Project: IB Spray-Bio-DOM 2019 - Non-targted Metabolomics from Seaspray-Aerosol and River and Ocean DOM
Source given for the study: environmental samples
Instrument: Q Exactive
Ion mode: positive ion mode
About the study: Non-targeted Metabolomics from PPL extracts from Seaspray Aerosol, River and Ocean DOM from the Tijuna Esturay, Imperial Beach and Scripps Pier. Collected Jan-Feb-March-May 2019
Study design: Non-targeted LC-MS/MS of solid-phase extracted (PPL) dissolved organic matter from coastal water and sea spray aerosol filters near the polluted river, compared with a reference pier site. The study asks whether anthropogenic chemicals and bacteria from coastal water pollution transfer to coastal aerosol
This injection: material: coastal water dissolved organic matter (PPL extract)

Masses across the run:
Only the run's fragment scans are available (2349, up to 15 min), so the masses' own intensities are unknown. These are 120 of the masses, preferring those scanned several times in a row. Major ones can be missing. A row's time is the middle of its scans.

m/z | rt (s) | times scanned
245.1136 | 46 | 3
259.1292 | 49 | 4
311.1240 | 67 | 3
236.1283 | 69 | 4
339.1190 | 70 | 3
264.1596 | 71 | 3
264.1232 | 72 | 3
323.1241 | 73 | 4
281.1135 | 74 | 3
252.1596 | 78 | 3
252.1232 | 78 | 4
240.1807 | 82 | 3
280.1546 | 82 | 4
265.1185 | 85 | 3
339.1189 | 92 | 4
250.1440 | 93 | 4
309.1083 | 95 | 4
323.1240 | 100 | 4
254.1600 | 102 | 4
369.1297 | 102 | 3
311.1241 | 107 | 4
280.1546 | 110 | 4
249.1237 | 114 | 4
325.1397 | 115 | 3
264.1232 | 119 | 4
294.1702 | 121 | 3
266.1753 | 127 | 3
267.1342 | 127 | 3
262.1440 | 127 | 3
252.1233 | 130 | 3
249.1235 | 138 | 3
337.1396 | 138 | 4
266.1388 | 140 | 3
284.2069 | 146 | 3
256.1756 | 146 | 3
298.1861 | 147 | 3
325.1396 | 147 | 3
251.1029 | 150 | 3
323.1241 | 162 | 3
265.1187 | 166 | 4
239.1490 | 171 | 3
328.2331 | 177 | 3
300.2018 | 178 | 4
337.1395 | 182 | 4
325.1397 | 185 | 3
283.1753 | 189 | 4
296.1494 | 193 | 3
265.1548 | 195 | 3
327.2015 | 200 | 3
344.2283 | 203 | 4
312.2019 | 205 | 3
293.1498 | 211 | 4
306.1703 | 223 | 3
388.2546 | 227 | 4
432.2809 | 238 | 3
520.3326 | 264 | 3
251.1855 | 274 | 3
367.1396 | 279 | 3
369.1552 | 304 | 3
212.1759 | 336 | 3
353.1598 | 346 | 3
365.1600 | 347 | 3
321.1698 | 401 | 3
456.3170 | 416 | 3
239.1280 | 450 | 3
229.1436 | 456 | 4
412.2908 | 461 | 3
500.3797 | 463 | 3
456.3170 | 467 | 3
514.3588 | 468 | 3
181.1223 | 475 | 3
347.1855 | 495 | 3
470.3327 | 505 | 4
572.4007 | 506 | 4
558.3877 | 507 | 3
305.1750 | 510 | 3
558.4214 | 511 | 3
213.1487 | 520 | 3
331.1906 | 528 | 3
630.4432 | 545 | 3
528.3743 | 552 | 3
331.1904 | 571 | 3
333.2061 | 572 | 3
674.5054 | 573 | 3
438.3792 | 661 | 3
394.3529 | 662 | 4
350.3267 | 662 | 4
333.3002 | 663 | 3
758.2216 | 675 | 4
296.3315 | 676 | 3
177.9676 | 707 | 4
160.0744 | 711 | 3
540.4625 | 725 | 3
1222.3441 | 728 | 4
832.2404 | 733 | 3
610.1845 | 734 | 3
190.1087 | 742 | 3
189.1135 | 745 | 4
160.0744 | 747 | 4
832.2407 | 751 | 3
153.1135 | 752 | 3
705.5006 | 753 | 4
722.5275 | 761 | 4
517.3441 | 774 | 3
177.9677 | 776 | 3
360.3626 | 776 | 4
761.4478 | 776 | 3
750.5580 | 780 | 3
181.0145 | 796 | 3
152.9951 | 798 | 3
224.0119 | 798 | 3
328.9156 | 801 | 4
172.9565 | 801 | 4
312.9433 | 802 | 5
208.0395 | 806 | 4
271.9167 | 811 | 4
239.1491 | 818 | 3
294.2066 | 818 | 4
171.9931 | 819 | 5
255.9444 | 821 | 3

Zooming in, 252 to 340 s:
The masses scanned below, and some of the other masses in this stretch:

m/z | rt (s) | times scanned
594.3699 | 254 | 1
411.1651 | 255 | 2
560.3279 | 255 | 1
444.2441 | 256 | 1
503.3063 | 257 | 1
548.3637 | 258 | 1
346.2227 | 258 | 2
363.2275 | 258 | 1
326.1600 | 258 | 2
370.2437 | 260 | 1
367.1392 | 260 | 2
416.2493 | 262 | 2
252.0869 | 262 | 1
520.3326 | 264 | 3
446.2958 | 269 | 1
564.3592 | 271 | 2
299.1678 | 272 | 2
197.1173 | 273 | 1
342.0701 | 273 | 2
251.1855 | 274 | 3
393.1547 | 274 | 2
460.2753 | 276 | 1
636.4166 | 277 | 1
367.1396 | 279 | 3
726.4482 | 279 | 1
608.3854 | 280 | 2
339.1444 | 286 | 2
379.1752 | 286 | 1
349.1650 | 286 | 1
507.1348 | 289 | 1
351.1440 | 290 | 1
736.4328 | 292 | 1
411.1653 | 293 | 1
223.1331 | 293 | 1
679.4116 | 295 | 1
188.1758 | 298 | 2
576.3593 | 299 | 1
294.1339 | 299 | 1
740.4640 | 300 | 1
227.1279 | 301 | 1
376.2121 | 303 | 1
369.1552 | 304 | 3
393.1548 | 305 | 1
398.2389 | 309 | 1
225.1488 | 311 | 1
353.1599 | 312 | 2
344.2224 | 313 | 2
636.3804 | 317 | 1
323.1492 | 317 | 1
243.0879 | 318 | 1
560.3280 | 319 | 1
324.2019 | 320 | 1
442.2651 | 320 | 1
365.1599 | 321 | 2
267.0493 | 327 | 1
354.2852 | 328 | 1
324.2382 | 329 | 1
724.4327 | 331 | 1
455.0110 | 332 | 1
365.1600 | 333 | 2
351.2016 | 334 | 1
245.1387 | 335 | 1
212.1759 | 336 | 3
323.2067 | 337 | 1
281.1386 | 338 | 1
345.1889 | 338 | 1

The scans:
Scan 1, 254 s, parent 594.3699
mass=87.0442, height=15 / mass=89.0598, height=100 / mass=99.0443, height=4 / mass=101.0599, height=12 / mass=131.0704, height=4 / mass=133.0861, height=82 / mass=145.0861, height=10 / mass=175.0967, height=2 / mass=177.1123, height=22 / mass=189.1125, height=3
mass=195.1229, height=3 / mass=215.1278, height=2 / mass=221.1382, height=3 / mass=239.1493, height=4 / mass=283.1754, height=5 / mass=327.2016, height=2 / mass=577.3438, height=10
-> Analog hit: dodecaethylene glycol | OCCOCCOCCOCCOCCOCCOCCOCCOCCOCCOCCOCCO | [M+NH4]+ | delta +30.0106 | +CH2O. Ion C25H56NO14+, neutral C25H52O14. Treat the relationship as a lead only.
Peak assignments: 87.0442 = C4H7O2+; 89.0598 = C4H9O2+; 131.0704 = C6H11O3+; 133.0861 = C6H13O3+; 175.0967 = C8H15O4+; 177.1123 = C8H17O4+; 221.1382 = C10H21O5+; 577.3438 = C25H53O14+ loss of NH3

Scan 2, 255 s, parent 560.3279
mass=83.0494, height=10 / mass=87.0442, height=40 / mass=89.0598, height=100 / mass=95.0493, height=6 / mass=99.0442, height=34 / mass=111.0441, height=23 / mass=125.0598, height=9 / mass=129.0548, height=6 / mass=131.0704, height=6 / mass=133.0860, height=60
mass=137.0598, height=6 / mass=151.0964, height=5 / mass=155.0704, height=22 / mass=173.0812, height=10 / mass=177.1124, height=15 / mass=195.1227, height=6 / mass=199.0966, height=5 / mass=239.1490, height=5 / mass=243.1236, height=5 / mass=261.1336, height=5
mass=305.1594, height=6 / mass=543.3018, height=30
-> Ion C24H50NO13+, likely [M+NH4]+ of C24H46O13; structure open. Confidence 0.97.
Peak assignments: 83.0494 = C5H7O+; 87.0442 = C4H7O2+; 89.0598 = C4H9O2+; 95.0493 = C6H7O+; 99.0442 = C5H7O2+; 111.0441 = C6H7O2+; 125.0598 = C7H9O2+; 129.0548 = C6H9O3+; 131.0704 = C6H11O3+; 133.0860 = C6H13O3+; 137.0598 = C8H9O2+; 151.0964 = C6H15O4+; 155.0704 = C8H11O3+; 173.0812 = C8H13O4+; 177.1124 = C8H17O4+; 195.1227 = C8H19O5+; 199.0966 = C10H15O4+; 239.1490 = C10H23O6+; 243.1236 = C12H19O5+; 261.1336 = C12H21O6+; 305.1594 = C14H25O7+; 543.3018 = C24H47O13+ loss of NH3

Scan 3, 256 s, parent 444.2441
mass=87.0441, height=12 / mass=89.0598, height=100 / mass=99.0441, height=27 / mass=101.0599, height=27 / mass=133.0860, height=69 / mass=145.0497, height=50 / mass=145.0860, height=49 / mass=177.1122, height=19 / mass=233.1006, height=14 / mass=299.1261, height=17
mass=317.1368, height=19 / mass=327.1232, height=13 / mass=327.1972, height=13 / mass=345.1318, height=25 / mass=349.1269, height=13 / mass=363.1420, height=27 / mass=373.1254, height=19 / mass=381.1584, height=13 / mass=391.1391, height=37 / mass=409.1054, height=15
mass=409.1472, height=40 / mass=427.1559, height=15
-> Ion C18H38NO11+, likely [M+NH4]+ of C18H34O11; structure open. Confidence 0.98.
Peak assignments: 87.0441 = C4H7O2+; 89.0598 = C4H9O2+; 99.0441 = C5H7O2+; 101.0599 = C5H9O2+; 133.0860 = C6H13O3+; 145.0497 = C6H9O4+; 145.0860 = C7H13O3+; 177.1122 = C8H17O4+

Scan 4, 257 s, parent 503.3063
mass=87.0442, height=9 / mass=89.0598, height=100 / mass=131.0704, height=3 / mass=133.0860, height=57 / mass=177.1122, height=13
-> [M+H]+ of undecaethylene glycol (C22H46O12); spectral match. C(COCCOCCOCCOCCOCCOCCOCCOCCO)OCCOCCO Regioisomers cannot be ruled out by MS2. Compound class: Organic oxygen compounds / Organooxygen compounds.
Peak assignments: 87.0442 = C4H7O2+; 89.0598 = C4H9O2+ from *CCOCCO; 131.0704 = C6H11O3+; 133.0860 = C6H13O3+ from *CCOCCOCCO; 177.1122 = C8H17O4+ from *CCOCCOCCOCCO

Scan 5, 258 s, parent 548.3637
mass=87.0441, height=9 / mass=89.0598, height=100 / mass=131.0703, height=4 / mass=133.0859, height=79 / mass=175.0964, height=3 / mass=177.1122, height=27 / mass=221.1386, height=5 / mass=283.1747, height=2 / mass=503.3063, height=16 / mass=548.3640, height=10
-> Ion C24H54NO12+, likely [M+NH4]+ of C24H50O12; structure open. Confidence 0.95. Class: Organooxygen compounds.
Candidates for C24H50O12 [M+NH4]+, with the chance of each: CCOCCOCCOCCOCCOCCOCCOCCOCCOCCOCCOCCO (in silico): 13%; none of these: 87%
Peak assignments: 87.0441 = C4H7O2+; 89.0598 = C4H9O2+; 131.0703 = C6H11O3+; 133.0859 = C6H13O3+; 177.1122 = C8H17O4+; 221.1386 = C10H21O5+; 503.3063 = C22H47O12+ loss of C2H7N; 548.3640 = C24H54NO12+ (precursor)

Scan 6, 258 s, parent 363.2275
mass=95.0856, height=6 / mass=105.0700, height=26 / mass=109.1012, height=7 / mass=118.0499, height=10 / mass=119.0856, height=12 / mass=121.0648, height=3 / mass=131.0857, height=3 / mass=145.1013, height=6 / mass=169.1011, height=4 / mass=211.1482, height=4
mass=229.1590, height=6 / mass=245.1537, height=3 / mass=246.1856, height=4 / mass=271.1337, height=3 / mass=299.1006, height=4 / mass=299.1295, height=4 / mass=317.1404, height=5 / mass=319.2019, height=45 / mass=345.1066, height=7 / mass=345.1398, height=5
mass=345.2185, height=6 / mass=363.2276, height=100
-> Ion formula C20H31N2O4+; adduct and structure open. Confidence 0.92.
Peak assignments: 95.0856 = C7H11+; 105.0700 = C8H9+; 109.1012 = C8H13+; 118.0499 = C4H8NO3+; 119.0856 = C9H11+; 121.0648 = C8H9O+; 131.0857 = C10H11+; 145.1013 = C11H13+; 169.1011 = C13H13+; 211.1482 = C16H19+; 229.1590 = C16H21O+; 245.1537 = C16H21O2+; 246.1856 = C16H24NO+; 271.1337 = C17H19O3+; 319.2019 = C18H27N2O3+ loss of C2H4O; 345.2185 = C20H29N2O3+ loss of H2O; 363.2276 = C20H31N2O4+ (precursor)

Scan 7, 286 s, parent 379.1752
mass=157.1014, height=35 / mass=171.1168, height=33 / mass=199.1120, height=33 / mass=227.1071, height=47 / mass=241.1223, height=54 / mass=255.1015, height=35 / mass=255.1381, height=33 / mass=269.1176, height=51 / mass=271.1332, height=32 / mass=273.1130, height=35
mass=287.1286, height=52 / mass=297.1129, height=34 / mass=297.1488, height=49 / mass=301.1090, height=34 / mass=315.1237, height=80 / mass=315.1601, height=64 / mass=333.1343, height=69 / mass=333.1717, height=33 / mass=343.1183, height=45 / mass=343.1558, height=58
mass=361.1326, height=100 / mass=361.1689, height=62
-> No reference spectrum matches. Formula: undetermined. Neutral losses: C2H6O to 333.1343, CH2O2 + H2O to 315.1601, C6H12O6 to 199.1120. Fragments with one fitting formula: 171.1168 C13H15+, 157.1014 C12H13+.

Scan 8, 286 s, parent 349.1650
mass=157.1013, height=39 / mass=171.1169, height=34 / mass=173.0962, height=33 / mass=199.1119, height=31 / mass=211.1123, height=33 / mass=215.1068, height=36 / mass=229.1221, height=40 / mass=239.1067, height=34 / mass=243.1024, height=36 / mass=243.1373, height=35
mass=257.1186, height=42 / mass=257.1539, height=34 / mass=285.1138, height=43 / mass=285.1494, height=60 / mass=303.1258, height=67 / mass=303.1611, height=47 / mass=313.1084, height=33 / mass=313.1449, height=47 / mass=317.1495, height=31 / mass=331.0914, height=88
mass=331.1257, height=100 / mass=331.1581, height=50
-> Ion C19H25O6+, likely [M+H]+ of C19H24O6; structure open. Confidence 0.88.
Peak assignments: 157.1013 = C12H13+; 171.1169 = C13H15+; 173.0962 = C12H13O+; 199.1119 = C14H15O+; 211.1123 = C15H15O+; 215.1068 = C14H15O2+; 229.1221 = C15H17O2+; 239.1067 = C16H15O2+; 243.1024 = C15H15O3+; 243.1373 = C16H19O2+; 257.1539 = C17H21O2+ loss of C2H4O4; 285.1494 = C18H21O3+ loss of CH2O2 + H2O

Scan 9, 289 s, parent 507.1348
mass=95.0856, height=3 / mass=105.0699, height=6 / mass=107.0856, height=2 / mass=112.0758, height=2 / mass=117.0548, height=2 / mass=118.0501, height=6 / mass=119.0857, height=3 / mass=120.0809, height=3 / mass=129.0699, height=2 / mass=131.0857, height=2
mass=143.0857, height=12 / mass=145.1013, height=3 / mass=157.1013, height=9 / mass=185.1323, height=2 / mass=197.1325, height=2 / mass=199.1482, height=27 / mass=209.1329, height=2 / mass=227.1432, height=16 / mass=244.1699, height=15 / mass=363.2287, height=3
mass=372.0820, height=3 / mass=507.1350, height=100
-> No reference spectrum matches. Formula: undetermined. Fragments with one fitting formula: 157.1013 C12H13+, 145.1013 C11H13+, 143.0857 C11H11+, 131.0857 C10H11+, 129.0699 C10H9+, 120.0809 C8H10N+, 119.0857 C9H11+, 118.0501 C4H8NO3+, 117.0548 C5H9O3+, 112.0758 C6H10NO+, 107.0856 C8H11+, 105.0699 C8H9+, 95.0856 C7H11+.

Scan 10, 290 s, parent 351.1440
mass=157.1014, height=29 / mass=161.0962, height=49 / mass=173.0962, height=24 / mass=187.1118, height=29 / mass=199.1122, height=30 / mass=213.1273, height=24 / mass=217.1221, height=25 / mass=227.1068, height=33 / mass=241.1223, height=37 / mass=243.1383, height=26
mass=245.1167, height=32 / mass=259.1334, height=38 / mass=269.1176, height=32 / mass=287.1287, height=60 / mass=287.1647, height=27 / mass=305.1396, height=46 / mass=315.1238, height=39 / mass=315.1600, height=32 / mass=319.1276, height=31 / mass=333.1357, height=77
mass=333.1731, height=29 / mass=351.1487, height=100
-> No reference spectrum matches. Formula: undetermined. Neutral losses: 2 H2O to 315.1238, CH2O2 to 305.1396, CH2O2 + H2O to 287.1287. Fragments with one fitting formula: 157.1014 C12H13+.

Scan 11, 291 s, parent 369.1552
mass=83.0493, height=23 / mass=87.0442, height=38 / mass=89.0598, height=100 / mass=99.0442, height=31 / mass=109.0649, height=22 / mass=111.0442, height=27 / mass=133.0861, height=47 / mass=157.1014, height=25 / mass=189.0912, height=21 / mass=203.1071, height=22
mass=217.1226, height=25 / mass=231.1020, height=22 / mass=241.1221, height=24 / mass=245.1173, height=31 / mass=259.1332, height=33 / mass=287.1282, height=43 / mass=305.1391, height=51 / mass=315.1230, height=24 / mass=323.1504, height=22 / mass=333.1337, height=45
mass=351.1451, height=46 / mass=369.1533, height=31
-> Tentative composition C18H25O8+. Confidence 0.62.
Peak assignments: 83.0493 = C5H7O+; 87.0442 = C4H7O2+; 89.0598 = C4H9O2+; 99.0442 = C5H7O2+; 109.0649 = C7H9O+; 111.0442 = C6H7O2+; 133.0861 = C6H13O3+; 157.1014 = C12H13+; 189.0912 = C12H13O2+; 203.1071 = C13H15O2+; 217.1226 = C14H17O2+; 231.1020 = C14H15O3+; 241.1221 = C16H17O2+; 245.1173 = C15H17O3+; 259.1332 = C16H19O3+; 287.1282 = C17H19O4+; 305.1391 = C17H21O5+ loss of CH2O2 + H2O; 315.1230 = C18H19O5+ loss of 3 H2O; 333.1337 = C18H21O6+ loss of 2 H2O; 351.1451 = C18H23O7+ loss of H2O; 369.1533 = C18H25O8+ (precursor)

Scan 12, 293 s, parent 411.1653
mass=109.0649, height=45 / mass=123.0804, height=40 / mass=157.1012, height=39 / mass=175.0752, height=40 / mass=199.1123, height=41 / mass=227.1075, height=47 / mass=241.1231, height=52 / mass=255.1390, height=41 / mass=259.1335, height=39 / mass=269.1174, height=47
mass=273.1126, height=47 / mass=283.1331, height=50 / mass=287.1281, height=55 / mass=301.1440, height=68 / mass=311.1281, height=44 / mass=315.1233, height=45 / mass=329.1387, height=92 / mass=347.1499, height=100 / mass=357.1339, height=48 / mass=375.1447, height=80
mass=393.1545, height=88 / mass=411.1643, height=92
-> Tentatively Bruceine D, CC1=CC(=O)C(O)C2(C)C1CC1OC(=O)C(O)C3(O)C4(C)OCC13C2C(O)C4O or a related isomer (C20H26O9, [M+H]+). Confidence 0.69.
Peak assignments: 109.0649 = C7H9O+; 123.0804 = C8H11O+; 157.1012 = C12H13+; 175.0752 = C11H11O2+; 199.1123 = C14H15O+; 227.1075 = C15H15O2+; 241.1231 = C16H17O2+; 255.1390 = C17H19O2+; 259.1335 = C16H19O3+; 269.1174 = C17H17O3+; 273.1126 = C16H17O4+; 283.1331 = C18H19O3+; 287.1281 = C17H19O4+; 301.1440 = C18H21O4+; 311.1281 = C19H19O4+; 315.1233 = C18H19O5+; 329.1387 = C19H21O5+; 347.1499 = C19H23O6+ loss of CH2O2 + H2O; 357.1339 = C20H21O6+ loss of 3 H2O; 375.1447 = C20H23O7+ loss of 2 H2O; 393.1545 = C20H25O8+ loss of H2O; 411.1643 = C20H27O9+ (precursor)

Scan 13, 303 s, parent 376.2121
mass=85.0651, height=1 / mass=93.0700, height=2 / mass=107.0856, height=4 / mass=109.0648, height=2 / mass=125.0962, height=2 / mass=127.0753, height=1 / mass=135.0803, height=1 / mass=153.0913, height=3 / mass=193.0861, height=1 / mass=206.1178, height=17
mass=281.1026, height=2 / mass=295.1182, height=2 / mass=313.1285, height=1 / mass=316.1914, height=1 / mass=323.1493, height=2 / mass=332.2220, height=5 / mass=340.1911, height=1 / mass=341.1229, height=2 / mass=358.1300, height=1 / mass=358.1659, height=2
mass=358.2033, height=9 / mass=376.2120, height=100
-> Ion C21H30NO5+, likely [M+H]+ of C21H29NO5; structure open. Confidence 0.74.
Peak assignments: 85.0651 = C5H9O+; 93.0700 = C7H9+; 107.0856 = C8H11+; 109.0648 = C7H9O+; 125.0962 = C8H13O+; 127.0753 = C7H11O2+; 135.0803 = C9H11O+; 153.0913 = C9H13O2+; 193.0861 = C11H13O3+; 206.1178 = C12H16NO2+; 316.1914 = C19H26NO3+ loss of C2H4O2; 332.2220 = C20H30NO3+ loss of CO2; 340.1911 = C21H26NO3+ loss of 2 H2O; 376.2120 = C21H30NO5+ (precursor)

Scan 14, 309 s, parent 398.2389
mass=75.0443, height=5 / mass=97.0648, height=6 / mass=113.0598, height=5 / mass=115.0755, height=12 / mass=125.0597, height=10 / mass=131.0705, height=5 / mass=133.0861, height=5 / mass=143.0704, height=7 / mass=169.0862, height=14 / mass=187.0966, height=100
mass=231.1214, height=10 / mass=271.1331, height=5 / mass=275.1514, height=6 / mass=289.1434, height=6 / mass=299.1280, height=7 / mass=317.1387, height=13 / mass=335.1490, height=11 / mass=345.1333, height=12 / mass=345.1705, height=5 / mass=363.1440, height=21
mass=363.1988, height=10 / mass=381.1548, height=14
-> Ion C17H36NO9+, likely [M+NH4]+ of C17H32O9; structure open. This scan alone may not settle the call. Confidence 0.90.
Candidates for C17H32O9 [M+NH4]+, with the chance of each: O=C(O)CCCCCC(=O)OCCOCCOCCOCCOCCO (in silico): 13%; none of these: 87%
Peak assignments: 75.0443 = C3H7O2+; 97.0648 = C6H9O+; 113.0598 = C6H9O2+; 115.0755 = C6H11O2+; 125.0597 = C7H9O2+; 131.0705 = C6H11O3+; 133.0861 = C6H13O3+; 143.0704 = C7H11O3+; 169.0862 = C9H13O3+; 187.0966 = C9H15O4+

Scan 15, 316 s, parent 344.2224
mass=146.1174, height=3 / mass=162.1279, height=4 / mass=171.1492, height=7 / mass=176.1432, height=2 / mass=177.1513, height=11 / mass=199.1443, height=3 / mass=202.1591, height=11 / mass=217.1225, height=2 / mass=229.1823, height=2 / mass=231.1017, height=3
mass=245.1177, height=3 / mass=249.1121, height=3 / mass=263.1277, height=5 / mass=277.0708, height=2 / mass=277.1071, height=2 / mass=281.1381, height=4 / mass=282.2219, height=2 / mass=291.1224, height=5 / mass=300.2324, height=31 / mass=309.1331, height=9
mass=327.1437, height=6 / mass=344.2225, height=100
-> Ion formula C21H30NO3+; adduct and structure open. This scan alone may not settle the call. Confidence 0.92.
Peak assignments: 146.1174 = C7H16NO2+; 162.1279 = C11H16N+; 176.1432 = C12H18N+; 177.1513 = C12H19N+•; 202.1591 = C14H20N+; 217.1225 = C14H17O2+; 231.1017 = C14H15O3+; 245.1177 = C15H17O3+ loss of C6H13N; 282.2219 = C20H28N+ loss of CH2O3; 300.2324 = C20H30NO+ loss of CO2; 344.2225 = C21H30NO3+ (precursor)

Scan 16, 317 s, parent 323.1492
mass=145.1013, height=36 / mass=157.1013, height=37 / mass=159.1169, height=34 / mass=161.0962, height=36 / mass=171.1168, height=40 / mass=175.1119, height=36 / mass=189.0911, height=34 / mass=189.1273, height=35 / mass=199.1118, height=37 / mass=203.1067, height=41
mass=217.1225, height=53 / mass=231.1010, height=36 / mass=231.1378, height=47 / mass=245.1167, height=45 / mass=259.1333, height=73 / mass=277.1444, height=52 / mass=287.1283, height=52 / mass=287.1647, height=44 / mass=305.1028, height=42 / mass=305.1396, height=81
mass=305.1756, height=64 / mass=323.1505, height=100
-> Ion C17H23O6+, likely [M+H]+ of C17H22O6; structure open. Confidence 0.87.
Peak assignments: 145.1013 = C11H13+; 157.1013 = C12H13+; 159.1169 = C12H15+; 161.0962 = C11H13O+; 171.1168 = C13H15+; 175.1119 = C12H15O+; 189.0911 = C12H13O2+; 189.1273 = C13H17O+; 199.1118 = C14H15O+; 203.1067 = C13H15O2+; 217.1225 = C14H17O2+; 231.1010 = C14H15O3+ loss of C3H8O3; 231.1378 = C15H19O2+ loss of C2H4O4; 245.1167 = C15H17O3+ loss of C2H6O3; 259.1333 = C16H19O3+ loss of CH2O2 + H2O; 277.1444 = C16H21O4+ loss of CH2O2; 287.1283 = C17H19O4+ loss of 2 H2O; 323.1505 = C17H23O6+ (precursor)

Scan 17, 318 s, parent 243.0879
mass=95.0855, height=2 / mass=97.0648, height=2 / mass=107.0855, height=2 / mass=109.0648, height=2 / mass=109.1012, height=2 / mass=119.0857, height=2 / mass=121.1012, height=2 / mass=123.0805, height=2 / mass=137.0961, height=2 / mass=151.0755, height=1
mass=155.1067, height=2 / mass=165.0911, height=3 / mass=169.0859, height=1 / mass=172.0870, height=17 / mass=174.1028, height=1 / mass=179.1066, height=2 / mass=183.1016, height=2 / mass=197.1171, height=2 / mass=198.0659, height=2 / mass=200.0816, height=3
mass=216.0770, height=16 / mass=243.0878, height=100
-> [M+H]+ of C12H10N4O2; probably lumichrome, Cc1cc2nc3[nH]c(=O)[nH]c(=O)c3nc2cc1C or a near isomer. Confidence 0.89. Class: Pteridines and derivatives.
Peak assignments: 119.0857 = C9H11+; 172.0870 = C10H10N3+ loss of C2HNO2; 198.0659 = C11H8N3O+ loss of CH3NO; 200.0816 = C11H10N3O+ loss of HNCO; 216.0770 = C11H10N3O2+ loss of HCN; 243.0878 = C12H11N4O2+ (precursor)

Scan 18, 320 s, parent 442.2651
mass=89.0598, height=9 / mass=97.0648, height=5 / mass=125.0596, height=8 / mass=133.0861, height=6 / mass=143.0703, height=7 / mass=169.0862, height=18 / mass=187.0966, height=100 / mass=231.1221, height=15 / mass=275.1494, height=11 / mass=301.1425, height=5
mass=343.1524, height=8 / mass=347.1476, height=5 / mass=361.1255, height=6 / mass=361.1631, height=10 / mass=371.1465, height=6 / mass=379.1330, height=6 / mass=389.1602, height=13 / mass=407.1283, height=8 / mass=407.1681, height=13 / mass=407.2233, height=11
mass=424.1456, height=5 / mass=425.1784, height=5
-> Ion C19H40NO10+, likely [M+NH4]+ of C19H36O10; structure open. This scan alone may not settle the call. Confidence 0.90.
Candidates for C19H36O10 [M+NH4]+, with the chance of each: O=C(O)CCCCCC(=O)OCCOCCOCCOCCOCCOCCO (in silico): 13%; none of these: 87%
Peak assignments: 89.0598 = C4H9O2+; 97.0648 = C6H9O+; 125.0596 = C7H9O2+; 133.0861 = C6H13O3+; 143.0703 = C7H11O3+; 169.0862 = C9H13O3+; 187.0966 = C9H15O4+; 231.1221 = C11H19O5+

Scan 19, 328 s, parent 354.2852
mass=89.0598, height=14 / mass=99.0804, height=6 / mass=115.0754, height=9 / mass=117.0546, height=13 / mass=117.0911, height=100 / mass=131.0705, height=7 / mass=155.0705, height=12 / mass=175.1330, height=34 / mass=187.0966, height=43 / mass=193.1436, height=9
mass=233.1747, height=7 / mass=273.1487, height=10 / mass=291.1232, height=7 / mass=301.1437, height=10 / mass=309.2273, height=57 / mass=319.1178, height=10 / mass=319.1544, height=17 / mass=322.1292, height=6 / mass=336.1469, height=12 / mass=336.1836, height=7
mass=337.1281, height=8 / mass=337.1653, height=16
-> Tentative composition C17H40NO6+. Confidence 0.56.
Peak assignments: 89.0598 = C4H9O2+; 99.0804 = C6H11O+; 115.0754 = C6H11O2+; 117.0546 = C5H9O3+; 117.0911 = C6H13O2+; 131.0705 = C6H11O3+; 155.0705 = C8H11O3+; 175.1330 = C9H19O3+; 187.0966 = C9H15O4+; 193.1436 = C9H21O4+; 309.2273 = C15H33O6+ loss of C2H7N

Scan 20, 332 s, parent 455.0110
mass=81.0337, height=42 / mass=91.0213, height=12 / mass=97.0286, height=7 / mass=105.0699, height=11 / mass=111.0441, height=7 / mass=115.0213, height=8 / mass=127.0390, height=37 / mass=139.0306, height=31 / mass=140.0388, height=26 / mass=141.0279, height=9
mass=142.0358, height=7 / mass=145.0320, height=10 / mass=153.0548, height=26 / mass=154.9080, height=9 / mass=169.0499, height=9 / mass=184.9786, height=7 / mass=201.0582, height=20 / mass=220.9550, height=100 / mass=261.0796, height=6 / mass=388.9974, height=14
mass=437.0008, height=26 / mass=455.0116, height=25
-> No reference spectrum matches. Formula: undetermined. Neutral losses: H2O to 437.0008. Fragments with one fitting formula: 169.0499 C8H9O4+, 153.0548 C8H9O3+, 127.0390 C6H7O3+, 111.0441 C6H7O2+, 105.0699 C8H9+, 97.0286 C5H5O2+, 81.0337 C5H5O+.

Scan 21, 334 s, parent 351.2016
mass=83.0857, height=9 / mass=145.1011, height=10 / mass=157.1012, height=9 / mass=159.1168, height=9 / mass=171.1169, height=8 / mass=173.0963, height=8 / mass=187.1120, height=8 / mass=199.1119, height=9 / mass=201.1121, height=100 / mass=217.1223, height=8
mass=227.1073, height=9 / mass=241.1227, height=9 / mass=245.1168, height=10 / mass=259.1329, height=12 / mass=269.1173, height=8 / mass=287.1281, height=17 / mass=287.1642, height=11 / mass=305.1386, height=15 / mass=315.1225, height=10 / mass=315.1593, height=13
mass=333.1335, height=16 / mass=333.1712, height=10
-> Tentatively O=C(O)CCCCCCC(=O)OCCOCCOCCOCCO or a related isomer (C16H30O8, [M+H]+). Confidence 0.52.
Candidates for C16H30O8 [M+H]+, with the chance of each: O=C(O)CCCCCCC(=O)OCCOCCOCCOCCO: 16%; none of these: 84%
Peak assignments: 83.0857 = C6H11+; 145.1011 = C11H13+; 157.1012 = C12H13+; 159.1168 = C12H15+; 171.1169 = C13H15+; 173.0963 = C12H13O+; 187.1120 = C13H15O+; 201.1121 = C10H17O4+; 217.1223 = C14H17O2+

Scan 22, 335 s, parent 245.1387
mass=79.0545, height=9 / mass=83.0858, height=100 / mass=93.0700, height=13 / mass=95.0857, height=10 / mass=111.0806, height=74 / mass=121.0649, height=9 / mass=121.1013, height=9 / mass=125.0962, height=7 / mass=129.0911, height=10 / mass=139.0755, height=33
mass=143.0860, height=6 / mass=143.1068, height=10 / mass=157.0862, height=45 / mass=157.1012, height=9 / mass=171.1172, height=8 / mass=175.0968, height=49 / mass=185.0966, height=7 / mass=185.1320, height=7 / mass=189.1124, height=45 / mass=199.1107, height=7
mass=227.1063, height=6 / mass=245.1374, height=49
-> Ion C12H21O5+, likely [M+H]+ of C12H20O5; structure open. Confidence 0.85.
Peak assignments: 79.0545 = C6H7+; 83.0858 = C6H11+; 93.0700 = C7H9+; 95.0857 = C7H11+; 111.0806 = C7H11O+; 121.0649 = C8H9O+; 121.1013 = C9H13+; 125.0962 = C8H13O+; 129.0911 = C7H13O2+; 139.0755 = C8H11O2+; 143.0860 = C11H11+; 143.1068 = C8H15O2+; 157.0862 = C8H13O3+ loss of C4H8O2; 175.0968 = C8H15O4+ loss of C4H6O; 189.1124 = C9H17O4+ loss of C3H4O; 245.1374 = C12H21O5+ (precursor)

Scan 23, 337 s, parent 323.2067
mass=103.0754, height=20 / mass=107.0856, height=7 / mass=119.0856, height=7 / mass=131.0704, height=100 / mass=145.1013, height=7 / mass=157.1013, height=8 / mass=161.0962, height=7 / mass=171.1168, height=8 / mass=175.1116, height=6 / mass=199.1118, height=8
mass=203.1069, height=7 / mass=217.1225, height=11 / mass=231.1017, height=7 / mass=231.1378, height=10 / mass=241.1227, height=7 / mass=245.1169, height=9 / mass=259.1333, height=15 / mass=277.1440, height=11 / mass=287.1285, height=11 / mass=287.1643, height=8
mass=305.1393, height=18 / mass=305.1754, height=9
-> Tentative composition C15H31O7+. Confidence 0.59.
Peak assignments: 103.0754 = C5H11O2+; 107.0856 = C8H11+; 119.0856 = C9H11+; 131.0704 = C6H11O3+; 145.1013 = C11H13+; 157.1013 = C12H13+; 161.0962 = C11H13O+; 171.1168 = C13H15+; 175.1116 = C12H15O+

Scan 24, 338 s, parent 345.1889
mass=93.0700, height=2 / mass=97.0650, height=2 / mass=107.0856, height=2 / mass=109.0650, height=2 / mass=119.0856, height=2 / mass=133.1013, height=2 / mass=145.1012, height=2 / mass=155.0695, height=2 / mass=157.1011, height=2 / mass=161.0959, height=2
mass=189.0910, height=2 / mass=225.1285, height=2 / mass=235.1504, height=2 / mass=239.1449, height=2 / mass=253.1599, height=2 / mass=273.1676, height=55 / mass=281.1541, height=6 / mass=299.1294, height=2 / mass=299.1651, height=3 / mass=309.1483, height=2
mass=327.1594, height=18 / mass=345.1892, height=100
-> Ion C15H30NaO7+, likely [M+Na]+ of C15H30O7; structure open. This scan alone may not settle the call. Confidence 0.89.
Candidates for C15H30O7 [M+Na]+, with the chance of each: CCCCOCCOCCOCCOCCOCCC(=O)O: 9%; CC(O)COC(C)COC(C)COC(C)COCCC(=O)O: 9%; CC(O)COC(C)COC(C)COC(C)COC(C)C(=O)O (in silico): 6%; none of these: 76%
Peak assignments: 119.0856 = C9H11+; 273.1676 = C12H26NaO5+ loss of C3H4O2; 345.1892 = C15H30NaO7+ (precursor)

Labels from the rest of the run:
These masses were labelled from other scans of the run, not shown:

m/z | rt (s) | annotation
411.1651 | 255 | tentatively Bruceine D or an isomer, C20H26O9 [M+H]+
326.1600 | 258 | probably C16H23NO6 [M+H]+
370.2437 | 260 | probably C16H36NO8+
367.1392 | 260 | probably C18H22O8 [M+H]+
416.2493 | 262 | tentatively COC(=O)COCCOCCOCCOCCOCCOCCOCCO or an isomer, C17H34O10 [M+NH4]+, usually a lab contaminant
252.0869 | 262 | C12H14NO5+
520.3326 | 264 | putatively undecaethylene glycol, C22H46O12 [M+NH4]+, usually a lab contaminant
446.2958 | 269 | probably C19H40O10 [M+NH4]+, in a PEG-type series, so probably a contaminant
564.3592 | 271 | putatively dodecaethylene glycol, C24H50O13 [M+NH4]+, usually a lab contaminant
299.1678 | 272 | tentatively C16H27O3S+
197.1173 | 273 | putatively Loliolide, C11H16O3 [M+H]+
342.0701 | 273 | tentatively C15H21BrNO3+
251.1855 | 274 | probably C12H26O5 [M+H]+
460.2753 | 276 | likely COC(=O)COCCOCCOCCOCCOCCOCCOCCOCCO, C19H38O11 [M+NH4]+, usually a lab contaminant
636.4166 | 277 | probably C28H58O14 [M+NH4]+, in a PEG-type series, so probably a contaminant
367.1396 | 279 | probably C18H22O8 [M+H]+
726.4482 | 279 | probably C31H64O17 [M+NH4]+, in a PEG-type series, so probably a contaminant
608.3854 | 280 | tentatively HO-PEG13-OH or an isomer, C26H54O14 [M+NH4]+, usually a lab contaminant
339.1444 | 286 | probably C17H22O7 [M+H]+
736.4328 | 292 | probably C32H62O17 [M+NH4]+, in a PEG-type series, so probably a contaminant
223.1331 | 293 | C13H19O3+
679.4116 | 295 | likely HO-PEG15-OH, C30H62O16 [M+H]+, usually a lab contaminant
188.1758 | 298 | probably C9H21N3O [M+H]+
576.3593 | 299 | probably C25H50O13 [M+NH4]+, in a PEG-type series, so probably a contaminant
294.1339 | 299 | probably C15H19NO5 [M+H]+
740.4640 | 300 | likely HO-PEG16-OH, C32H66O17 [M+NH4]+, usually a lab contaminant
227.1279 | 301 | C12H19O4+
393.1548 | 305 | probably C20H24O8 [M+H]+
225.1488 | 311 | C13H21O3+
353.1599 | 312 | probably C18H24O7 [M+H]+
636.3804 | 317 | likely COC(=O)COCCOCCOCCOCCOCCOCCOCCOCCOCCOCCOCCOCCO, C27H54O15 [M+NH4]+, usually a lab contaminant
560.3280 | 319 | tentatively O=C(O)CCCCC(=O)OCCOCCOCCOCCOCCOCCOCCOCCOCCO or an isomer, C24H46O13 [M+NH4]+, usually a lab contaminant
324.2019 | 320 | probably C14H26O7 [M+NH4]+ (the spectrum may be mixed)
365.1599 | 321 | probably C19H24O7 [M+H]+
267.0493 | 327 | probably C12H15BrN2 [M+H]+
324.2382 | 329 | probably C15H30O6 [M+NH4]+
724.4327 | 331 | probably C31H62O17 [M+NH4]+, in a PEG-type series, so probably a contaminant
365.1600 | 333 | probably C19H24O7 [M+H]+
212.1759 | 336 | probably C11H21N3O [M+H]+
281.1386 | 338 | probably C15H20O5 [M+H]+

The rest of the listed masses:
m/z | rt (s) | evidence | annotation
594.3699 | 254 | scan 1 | probably C25H52O14 [M+NH4]+, in a PEG-type series, so probably a contaminant
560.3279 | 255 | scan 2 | probably C24H46O13 [M+NH4]+, in a PEG-type series, so probably a contaminant
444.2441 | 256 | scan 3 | probably C18H34O11 [M+NH4]+
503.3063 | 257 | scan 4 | putatively undecaethylene glycol, C22H46O12 [M+H]+, usually a lab contaminant
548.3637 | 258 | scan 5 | probably C24H50O12 [M+NH4]+, in a PEG-type series, so probably a contaminant
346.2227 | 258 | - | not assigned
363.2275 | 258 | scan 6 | C20H31N2O4+
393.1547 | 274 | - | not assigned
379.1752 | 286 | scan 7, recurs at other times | not assigned (perhaps background, or a peak's tail)
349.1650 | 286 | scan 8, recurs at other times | probably C19H24O6 [M+H]+ (perhaps background, or a peak's tail)
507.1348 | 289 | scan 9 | not assigned
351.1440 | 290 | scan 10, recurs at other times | not assigned (perhaps background, or a peak's tail)
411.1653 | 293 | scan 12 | tentatively Bruceine D or an isomer, C20H26O9 [M+H]+
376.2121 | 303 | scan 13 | probably C21H29NO5 [M+H]+
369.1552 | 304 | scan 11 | tentatively C18H25O8+
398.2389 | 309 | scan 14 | probably C17H32O9 [M+NH4]+, in a PEG-type series, so probably a contaminant
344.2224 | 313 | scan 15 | probably C21H30NO3+
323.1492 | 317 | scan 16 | probably C17H22O6 [M+H]+
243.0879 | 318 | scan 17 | likely lumichrome or an isomer, C12H10N4O2 [M+H]+
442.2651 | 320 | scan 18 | probably C19H36O10 [M+NH4]+, in a PEG-type series, so probably a contaminant
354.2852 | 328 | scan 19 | tentatively C17H40NO6+
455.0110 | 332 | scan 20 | not assigned
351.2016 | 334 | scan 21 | tentatively O=C(O)CCCCCCC(=O)OCCOCCOCCOCCO or an isomer, C16H30O8 [M+H]+, usually a lab contaminant
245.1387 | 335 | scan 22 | probably C12H20O5 [M+H]+
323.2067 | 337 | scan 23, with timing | probably [M+H]+ of the molecule that gives 345.1889 (C15H30O7)
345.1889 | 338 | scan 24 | probably C15H30O7 [M+Na]+

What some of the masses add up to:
- At 338 s, 2 masses probably come from one molecule, C15H30O7: 345.1889 [M+Na]+ and 323.2067 [M+H]+.